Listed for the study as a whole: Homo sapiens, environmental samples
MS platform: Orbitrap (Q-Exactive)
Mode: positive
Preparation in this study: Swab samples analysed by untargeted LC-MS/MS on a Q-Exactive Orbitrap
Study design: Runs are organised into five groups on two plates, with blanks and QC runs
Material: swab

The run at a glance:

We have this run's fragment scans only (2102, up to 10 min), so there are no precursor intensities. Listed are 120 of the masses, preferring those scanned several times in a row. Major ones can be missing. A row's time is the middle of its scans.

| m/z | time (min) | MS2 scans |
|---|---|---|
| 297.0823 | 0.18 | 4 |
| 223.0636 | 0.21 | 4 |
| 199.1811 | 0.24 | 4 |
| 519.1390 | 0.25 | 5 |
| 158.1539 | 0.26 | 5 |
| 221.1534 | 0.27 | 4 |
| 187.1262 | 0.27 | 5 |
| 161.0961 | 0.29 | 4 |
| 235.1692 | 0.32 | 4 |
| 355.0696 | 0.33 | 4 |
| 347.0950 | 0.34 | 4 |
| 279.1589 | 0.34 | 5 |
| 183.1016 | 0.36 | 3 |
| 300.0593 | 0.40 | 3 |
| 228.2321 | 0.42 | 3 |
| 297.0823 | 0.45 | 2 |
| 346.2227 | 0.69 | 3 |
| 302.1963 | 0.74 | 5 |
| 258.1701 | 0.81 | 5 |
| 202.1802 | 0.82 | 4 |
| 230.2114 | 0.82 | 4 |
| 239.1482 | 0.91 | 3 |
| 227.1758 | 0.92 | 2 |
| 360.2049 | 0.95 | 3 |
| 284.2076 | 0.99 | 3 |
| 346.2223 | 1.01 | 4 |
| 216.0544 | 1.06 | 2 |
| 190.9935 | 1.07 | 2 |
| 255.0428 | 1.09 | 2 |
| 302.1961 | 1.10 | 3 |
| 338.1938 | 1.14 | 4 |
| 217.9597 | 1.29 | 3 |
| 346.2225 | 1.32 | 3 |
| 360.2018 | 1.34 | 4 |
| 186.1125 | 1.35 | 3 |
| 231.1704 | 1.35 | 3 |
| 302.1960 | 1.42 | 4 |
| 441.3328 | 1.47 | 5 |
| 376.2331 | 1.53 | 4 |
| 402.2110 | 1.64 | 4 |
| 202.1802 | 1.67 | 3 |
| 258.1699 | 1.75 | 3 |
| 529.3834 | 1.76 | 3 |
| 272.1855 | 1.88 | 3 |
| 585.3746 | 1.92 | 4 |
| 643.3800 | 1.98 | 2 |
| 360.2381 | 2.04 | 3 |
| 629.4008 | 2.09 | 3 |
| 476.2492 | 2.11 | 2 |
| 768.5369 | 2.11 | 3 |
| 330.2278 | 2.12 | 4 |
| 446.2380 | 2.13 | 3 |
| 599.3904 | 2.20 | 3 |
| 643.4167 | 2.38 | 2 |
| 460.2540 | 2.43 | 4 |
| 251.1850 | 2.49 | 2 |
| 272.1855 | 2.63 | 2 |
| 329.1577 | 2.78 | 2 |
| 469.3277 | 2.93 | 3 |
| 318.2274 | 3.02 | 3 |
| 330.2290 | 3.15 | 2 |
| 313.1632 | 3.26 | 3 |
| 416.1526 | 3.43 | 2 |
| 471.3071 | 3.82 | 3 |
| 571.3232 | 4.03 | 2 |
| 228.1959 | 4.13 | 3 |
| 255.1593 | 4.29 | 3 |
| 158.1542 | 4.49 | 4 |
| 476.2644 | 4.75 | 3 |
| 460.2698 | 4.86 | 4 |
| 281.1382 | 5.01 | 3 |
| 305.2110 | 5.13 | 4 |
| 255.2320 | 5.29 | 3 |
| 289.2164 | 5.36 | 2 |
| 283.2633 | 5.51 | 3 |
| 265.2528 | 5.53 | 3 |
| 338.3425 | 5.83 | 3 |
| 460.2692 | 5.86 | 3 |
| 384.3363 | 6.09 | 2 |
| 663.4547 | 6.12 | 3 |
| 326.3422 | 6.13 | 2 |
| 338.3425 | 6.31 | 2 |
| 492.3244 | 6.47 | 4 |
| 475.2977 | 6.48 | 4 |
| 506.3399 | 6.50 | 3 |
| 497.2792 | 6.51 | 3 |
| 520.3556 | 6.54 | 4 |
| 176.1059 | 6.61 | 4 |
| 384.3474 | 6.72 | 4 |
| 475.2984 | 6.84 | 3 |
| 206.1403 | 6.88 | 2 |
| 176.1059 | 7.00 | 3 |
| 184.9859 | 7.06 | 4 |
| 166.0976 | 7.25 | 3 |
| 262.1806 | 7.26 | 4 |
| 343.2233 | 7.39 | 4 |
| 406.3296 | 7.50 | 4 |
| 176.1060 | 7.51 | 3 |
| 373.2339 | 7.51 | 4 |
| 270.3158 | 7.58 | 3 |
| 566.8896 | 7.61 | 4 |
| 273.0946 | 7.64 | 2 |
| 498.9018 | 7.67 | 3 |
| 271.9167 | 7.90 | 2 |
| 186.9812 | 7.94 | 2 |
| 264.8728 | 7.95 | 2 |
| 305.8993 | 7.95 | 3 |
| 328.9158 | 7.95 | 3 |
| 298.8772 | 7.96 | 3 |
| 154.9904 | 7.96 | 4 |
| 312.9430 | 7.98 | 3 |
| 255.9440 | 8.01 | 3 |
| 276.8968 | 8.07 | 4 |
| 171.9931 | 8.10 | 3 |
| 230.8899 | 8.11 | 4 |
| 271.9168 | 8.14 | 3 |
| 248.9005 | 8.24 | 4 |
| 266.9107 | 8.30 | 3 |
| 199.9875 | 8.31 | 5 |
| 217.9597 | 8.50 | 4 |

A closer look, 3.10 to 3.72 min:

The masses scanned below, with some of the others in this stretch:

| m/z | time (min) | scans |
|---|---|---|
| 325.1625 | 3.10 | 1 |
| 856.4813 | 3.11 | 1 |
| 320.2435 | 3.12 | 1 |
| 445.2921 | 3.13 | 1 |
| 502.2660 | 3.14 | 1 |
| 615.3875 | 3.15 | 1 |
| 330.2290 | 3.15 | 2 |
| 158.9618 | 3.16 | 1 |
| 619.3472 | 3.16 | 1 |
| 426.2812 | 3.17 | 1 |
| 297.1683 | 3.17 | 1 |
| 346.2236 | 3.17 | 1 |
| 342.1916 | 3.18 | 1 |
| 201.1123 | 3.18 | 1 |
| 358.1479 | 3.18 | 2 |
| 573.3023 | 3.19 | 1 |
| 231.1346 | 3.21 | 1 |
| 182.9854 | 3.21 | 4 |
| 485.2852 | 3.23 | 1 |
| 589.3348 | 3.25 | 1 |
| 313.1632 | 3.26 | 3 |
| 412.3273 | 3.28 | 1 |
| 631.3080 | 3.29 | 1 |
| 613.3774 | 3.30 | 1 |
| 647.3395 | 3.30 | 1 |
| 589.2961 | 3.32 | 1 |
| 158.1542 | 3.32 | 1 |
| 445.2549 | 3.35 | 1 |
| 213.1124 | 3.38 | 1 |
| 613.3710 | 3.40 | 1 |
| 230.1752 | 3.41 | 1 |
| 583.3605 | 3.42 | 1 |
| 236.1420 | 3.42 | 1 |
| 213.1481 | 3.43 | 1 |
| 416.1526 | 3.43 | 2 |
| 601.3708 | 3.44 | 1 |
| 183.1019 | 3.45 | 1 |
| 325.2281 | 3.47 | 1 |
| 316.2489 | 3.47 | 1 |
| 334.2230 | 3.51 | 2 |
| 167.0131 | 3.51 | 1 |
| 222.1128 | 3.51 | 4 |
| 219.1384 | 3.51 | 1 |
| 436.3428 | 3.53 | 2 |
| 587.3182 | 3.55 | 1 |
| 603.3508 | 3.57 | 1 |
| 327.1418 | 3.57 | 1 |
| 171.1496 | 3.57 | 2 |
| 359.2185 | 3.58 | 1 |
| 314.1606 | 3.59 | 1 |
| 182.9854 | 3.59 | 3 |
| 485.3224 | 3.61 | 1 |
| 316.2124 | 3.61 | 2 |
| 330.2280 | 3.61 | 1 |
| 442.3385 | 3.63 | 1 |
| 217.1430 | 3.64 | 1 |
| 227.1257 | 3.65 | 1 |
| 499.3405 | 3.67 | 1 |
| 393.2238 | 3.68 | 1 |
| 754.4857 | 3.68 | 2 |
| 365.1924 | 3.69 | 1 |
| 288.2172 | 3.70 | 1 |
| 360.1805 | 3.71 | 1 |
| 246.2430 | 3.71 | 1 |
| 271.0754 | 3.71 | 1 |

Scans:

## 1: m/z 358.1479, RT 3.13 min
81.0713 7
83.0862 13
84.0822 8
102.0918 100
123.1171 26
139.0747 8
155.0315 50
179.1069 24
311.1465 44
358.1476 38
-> Low-mass fragments fit 102.0918 C5H12NO+, 83.0862 C6H11+. Tentative formulas, best first: C14H25NNaO8+ 0.13.

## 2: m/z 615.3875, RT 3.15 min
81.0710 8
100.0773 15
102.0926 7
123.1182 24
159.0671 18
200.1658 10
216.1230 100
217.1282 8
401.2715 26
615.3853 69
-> Low-mass fragments fit 159.0671 C8H7N4+, 81.0710 C6H9+.

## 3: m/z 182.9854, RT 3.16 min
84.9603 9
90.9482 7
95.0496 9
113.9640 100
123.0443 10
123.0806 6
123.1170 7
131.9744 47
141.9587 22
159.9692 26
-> Reads as iron adduct ion (FeC5H7N2O2+). A better scan would help confirm this. Estimated probability 0.92.

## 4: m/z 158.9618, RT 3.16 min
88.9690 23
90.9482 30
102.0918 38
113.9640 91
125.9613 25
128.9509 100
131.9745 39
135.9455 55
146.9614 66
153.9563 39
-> Likely salt cluster ion. Estimated probability 0.80.

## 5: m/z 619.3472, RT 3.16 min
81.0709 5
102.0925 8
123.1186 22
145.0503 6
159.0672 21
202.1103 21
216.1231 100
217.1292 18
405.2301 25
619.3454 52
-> Low-mass fragments fit 102.0925 C5H12NO+, 81.0709 C6H9+.

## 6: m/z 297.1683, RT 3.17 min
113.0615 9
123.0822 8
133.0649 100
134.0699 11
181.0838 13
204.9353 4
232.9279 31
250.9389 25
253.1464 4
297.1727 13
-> Likely inorganic or metal-containing ion. A better scan would help confirm this. Estimated probability 0.76.

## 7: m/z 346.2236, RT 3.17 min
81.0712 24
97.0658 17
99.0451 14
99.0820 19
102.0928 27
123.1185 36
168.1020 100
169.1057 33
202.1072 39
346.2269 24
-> The ion is C17H32NO6+. A better scan would help confirm this. Estimated probability 0.95.

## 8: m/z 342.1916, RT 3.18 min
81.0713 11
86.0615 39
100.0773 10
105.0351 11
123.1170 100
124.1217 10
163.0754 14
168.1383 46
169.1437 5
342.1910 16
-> Assigned product ions: 168.1383 C10H18NO+, 163.0754 C10H11O2+. Tentative composition C17H28NO6+. Estimated probability 0.53.

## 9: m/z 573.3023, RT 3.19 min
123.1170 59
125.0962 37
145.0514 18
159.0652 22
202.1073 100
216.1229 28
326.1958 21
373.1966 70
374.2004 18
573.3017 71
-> Low-mass fragments fit 145.0514 C7H5N4+.

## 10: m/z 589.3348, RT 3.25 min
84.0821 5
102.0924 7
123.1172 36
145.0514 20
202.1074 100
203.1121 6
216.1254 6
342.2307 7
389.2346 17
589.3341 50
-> Low-mass fragments fit 145.0514 C7H5N4+, 102.0924 C5H12NO+.

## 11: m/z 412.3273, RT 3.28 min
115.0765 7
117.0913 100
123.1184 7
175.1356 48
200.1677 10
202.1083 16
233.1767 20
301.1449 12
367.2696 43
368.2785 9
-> Losses from the precursor: C2H7N to 367.2696. Peaks explained: 367.2696 C18H39O7+, 202.1083 C9H16NO4+, 117.0913 C6H13O2+. Tentative composition C20H46NO7+. Estimated probability 0.59.

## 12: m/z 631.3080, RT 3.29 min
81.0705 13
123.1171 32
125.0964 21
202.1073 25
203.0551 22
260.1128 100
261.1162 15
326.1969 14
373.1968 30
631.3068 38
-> Low-mass fragments fit 81.0705 C6H9+.

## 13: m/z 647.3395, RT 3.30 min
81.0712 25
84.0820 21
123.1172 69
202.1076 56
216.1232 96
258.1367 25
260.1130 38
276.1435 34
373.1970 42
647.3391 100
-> Unknown.

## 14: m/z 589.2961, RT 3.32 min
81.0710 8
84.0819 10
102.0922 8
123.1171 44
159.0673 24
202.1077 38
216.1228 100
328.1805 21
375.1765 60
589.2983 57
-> Low-mass fragments fit 102.0922 C5H12NO+, 84.0819 C5H10N+, 81.0710 C6H9+.

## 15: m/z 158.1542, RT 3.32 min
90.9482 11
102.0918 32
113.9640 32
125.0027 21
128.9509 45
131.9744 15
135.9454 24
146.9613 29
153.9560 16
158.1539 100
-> Losses from the precursor: C4H8 to 102.0918. Tentative composition C9H20NO+. Some main peaks are unassigned, so the spectrum may be mixed.

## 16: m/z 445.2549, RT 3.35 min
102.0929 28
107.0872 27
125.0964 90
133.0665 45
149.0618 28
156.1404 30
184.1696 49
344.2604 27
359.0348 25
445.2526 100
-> Unassigned.

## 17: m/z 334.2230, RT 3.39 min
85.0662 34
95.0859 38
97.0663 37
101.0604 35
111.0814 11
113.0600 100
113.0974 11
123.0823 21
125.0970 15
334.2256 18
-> Tentative composition C16H32NO6+. This ion alone may not settle the call. Estimated probability 0.84.

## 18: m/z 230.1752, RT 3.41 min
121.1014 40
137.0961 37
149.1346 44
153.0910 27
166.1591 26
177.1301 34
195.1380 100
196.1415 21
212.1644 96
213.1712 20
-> Losses from the precursor: H2O to 212.1644, H2O + NH3 to 195.1380, CH2O2 + H2O to 166.1591. The ion is C12H24NO3+. A better scan would help confirm this. Estimated probability 0.98.

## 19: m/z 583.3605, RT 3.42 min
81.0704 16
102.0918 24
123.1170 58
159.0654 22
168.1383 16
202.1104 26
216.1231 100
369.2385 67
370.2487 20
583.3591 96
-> Low-mass fragments fit 102.0918 C5H12NO+, 81.0704 C6H9+. Tentative formulas, best first: C30H51N2O9+ 0.12.

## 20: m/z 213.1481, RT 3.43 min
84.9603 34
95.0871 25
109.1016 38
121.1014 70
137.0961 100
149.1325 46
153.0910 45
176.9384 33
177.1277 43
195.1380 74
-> Losses from the precursor: H2O to 195.1380, 2 H2O to 177.1277, CH2O2 + H2O to 149.1325. C12H21O3+; most likely C12H20O3 as [M+H]+. No structure assigned. Estimated probability 0.90.

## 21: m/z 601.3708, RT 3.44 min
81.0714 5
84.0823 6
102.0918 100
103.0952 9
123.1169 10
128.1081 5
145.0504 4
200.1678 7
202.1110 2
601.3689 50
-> Low-mass fragments fit 102.0918 C5H12NO+.

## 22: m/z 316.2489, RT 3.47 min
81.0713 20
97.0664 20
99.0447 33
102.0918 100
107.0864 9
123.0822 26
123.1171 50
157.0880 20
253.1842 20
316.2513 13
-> Tentative composition C17H34NO4+. Estimated probability 0.65.

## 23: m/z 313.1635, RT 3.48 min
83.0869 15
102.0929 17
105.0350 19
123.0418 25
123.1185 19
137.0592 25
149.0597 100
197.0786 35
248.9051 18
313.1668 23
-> Tentative composition C16H25O6+. A better scan would help confirm this.

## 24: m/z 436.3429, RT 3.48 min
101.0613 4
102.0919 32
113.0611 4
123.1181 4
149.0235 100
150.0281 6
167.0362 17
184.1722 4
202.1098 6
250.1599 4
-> The ion is C26H46NO4+. Estimated probability 0.92. Class: Benzene and substituted derivatives. A better scan would help confirm this.

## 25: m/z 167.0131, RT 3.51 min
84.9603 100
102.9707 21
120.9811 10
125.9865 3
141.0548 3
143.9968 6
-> Likely inorganic or metal-containing ion. Estimated probability 0.80.

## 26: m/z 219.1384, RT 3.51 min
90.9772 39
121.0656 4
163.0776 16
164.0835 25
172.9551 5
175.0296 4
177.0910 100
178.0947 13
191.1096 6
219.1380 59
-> Losses from the precursor: C3H6 to 177.0910. C14H19O2+; most likely C14H18O2 as [M+H]+. No structure assigned. Estimated probability 0.72.
Structure candidates for C14H18O2 [M+H]+, most likely first: 2,2,7,7-tetramethyl-3,6-dihydrofuro[3,2-g][1]benzofuran, CC1(C)Cc2ccc3c(c2O1)OC(C)(C)C3, p=0.22; 2,2-dimethyl-7-(2-methylprop-2-enoxy)-3H-1-benzofuran, C=C(C)COc1cccc2c1OC(C)(C)C2, p=0.16; 3,8-dimethyl-2,3,4,7,8,9-hexahydropyrano[2,3-g]chromene, CC1COc2cc3c(cc2C1)OCC(C)C3, p=0.06; something else, p=0.56

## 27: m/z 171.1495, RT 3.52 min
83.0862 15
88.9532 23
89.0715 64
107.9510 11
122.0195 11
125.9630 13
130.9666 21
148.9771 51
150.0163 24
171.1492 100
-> The ion is C9H19N2O+. A better scan would help confirm this.

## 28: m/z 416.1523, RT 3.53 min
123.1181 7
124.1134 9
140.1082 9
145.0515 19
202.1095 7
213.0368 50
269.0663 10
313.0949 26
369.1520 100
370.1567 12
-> Low-mass fragments fit 145.0515 C7H5N4+, 140.1082 C8H14NO+.

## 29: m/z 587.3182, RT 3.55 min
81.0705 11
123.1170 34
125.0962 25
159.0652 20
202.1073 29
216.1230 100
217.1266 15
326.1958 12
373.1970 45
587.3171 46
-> Low-mass fragments fit 81.0705 C6H9+.

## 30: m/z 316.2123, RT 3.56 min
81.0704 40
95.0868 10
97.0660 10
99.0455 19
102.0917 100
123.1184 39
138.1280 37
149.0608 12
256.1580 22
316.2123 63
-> Tentative composition C16H30NO5+. Estimated probability 0.74.

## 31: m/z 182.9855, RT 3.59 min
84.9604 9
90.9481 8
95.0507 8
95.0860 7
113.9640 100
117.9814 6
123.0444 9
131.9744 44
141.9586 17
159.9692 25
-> Likely inorganic or metal-containing ion. Estimated probability 0.80.

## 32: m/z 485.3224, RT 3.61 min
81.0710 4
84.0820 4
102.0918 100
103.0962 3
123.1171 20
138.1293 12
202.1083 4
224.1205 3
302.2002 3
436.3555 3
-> Low-mass fragments fit 102.0918 C5H12NO+. Tentative formulas, best first: C25H45N2O7+ 0.21.

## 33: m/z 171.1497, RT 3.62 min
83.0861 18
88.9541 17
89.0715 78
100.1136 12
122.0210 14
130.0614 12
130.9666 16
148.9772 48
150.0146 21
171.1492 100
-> C9H19N2O+; most likely C9H18N2O as [M+H]+. No structure assigned.

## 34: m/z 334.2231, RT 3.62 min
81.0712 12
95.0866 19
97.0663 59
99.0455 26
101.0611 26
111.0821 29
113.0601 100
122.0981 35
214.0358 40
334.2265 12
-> Tentative composition C16H32NO6+. A better scan would help confirm this.

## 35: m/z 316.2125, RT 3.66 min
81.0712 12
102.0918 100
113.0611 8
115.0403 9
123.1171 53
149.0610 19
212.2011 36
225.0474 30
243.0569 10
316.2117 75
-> Fragments: 212.2011 C13H26NO+, 149.0610 C9H9O2+, 115.0403 C5H7O3+, 113.0611 C6H9O2+. Tentative composition C16H30NO5+. Estimated probability 0.86.

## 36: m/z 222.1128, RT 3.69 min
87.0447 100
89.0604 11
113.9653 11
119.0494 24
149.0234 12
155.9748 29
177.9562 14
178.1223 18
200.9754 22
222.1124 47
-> Losses from the precursor: CO2 to 178.1223. Tentative composition C12H16NO3+. Estimated probability 0.63.

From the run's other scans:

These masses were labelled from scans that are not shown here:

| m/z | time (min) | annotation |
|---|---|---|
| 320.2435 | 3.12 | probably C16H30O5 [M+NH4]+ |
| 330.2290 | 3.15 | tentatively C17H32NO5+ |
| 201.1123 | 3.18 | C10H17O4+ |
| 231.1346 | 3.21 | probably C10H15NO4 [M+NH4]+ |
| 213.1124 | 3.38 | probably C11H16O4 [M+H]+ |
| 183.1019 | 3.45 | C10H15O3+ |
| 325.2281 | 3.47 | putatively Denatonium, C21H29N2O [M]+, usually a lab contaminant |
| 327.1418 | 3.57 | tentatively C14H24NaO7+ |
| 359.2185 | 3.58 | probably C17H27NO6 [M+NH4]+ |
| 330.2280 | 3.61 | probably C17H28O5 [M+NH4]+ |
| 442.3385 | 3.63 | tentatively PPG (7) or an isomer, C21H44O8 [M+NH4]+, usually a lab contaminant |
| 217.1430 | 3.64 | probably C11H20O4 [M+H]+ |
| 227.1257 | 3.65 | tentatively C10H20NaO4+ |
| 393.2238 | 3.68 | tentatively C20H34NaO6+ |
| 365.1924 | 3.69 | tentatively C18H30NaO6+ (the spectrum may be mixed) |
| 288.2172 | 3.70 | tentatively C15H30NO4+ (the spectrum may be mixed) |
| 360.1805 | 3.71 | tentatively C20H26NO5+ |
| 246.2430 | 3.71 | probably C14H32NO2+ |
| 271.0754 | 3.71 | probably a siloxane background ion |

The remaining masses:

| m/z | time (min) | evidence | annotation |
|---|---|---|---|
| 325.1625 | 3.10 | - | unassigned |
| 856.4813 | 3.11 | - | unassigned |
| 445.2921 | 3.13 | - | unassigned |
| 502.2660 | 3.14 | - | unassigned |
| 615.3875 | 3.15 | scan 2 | unassigned |
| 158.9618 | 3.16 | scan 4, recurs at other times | probably a salt cluster ion (perhaps background, or a peak's tail) |
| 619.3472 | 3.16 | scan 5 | unassigned |
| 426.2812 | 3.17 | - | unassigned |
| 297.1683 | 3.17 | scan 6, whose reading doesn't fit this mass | unassigned |
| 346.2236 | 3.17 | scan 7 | probably C17H32NO6+ |
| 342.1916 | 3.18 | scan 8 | tentatively C17H28NO6+ |
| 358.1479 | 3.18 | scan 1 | unassigned |
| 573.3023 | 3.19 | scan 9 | unassigned |
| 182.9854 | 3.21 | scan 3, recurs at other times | probably an iron adduct ion (perhaps background, or a peak's tail) |
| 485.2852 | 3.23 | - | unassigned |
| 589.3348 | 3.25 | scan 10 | unassigned |
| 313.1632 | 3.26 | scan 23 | tentatively C16H25O6+ |
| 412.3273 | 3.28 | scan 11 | tentatively C20H46NO7+ |
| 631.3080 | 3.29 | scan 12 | unassigned |
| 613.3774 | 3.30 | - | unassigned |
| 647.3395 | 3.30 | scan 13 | unassigned |
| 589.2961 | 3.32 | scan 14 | unassigned |
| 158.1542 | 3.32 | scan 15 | tentatively C9H20NO+ (the spectrum may be mixed) |
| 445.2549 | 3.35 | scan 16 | unassigned |
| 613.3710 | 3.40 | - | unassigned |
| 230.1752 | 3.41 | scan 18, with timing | probably [M+NH4]+ of the molecule that gives 213.1481 (C12H20O3) |
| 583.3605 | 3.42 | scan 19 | unassigned |
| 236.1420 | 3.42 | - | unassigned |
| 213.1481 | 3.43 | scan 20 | probably C12H20O3 [M+H]+ |
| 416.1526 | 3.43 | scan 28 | unassigned |
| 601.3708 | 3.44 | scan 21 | unassigned |
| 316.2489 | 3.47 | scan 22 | tentatively C17H34NO4+ |
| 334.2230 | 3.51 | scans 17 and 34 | tentatively C16H32NO6+ |
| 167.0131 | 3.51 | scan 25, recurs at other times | probably an inorganic or metal-containing ion (perhaps background, or a peak's tail) |
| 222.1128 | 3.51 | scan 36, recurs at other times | tentatively C12H16NO3+ (perhaps background, or a peak's tail) |
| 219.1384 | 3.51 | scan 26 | probably C14H18O2 [M+H]+ |
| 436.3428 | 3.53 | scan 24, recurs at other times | probably C26H46NO4+ (perhaps background, or a peak's tail) |
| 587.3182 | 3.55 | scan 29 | unassigned |
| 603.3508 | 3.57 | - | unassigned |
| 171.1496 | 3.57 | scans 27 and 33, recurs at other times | probably C9H18N2O [M+H]+ (perhaps background, or a peak's tail) |
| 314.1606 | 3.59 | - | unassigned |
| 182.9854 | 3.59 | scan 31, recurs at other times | probably an inorganic or metal-containing ion (perhaps background, or a peak's tail) |
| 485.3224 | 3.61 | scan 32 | unassigned |
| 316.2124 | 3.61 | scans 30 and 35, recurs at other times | tentatively C16H30NO5+ (perhaps background, or a peak's tail) |
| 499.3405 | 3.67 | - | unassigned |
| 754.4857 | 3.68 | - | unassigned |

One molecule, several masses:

- At 3.43 min, 2 masses probably come from one molecule, C12H20O3: 213.1481 [M+H]+ and 230.1752 [M+NH4]+.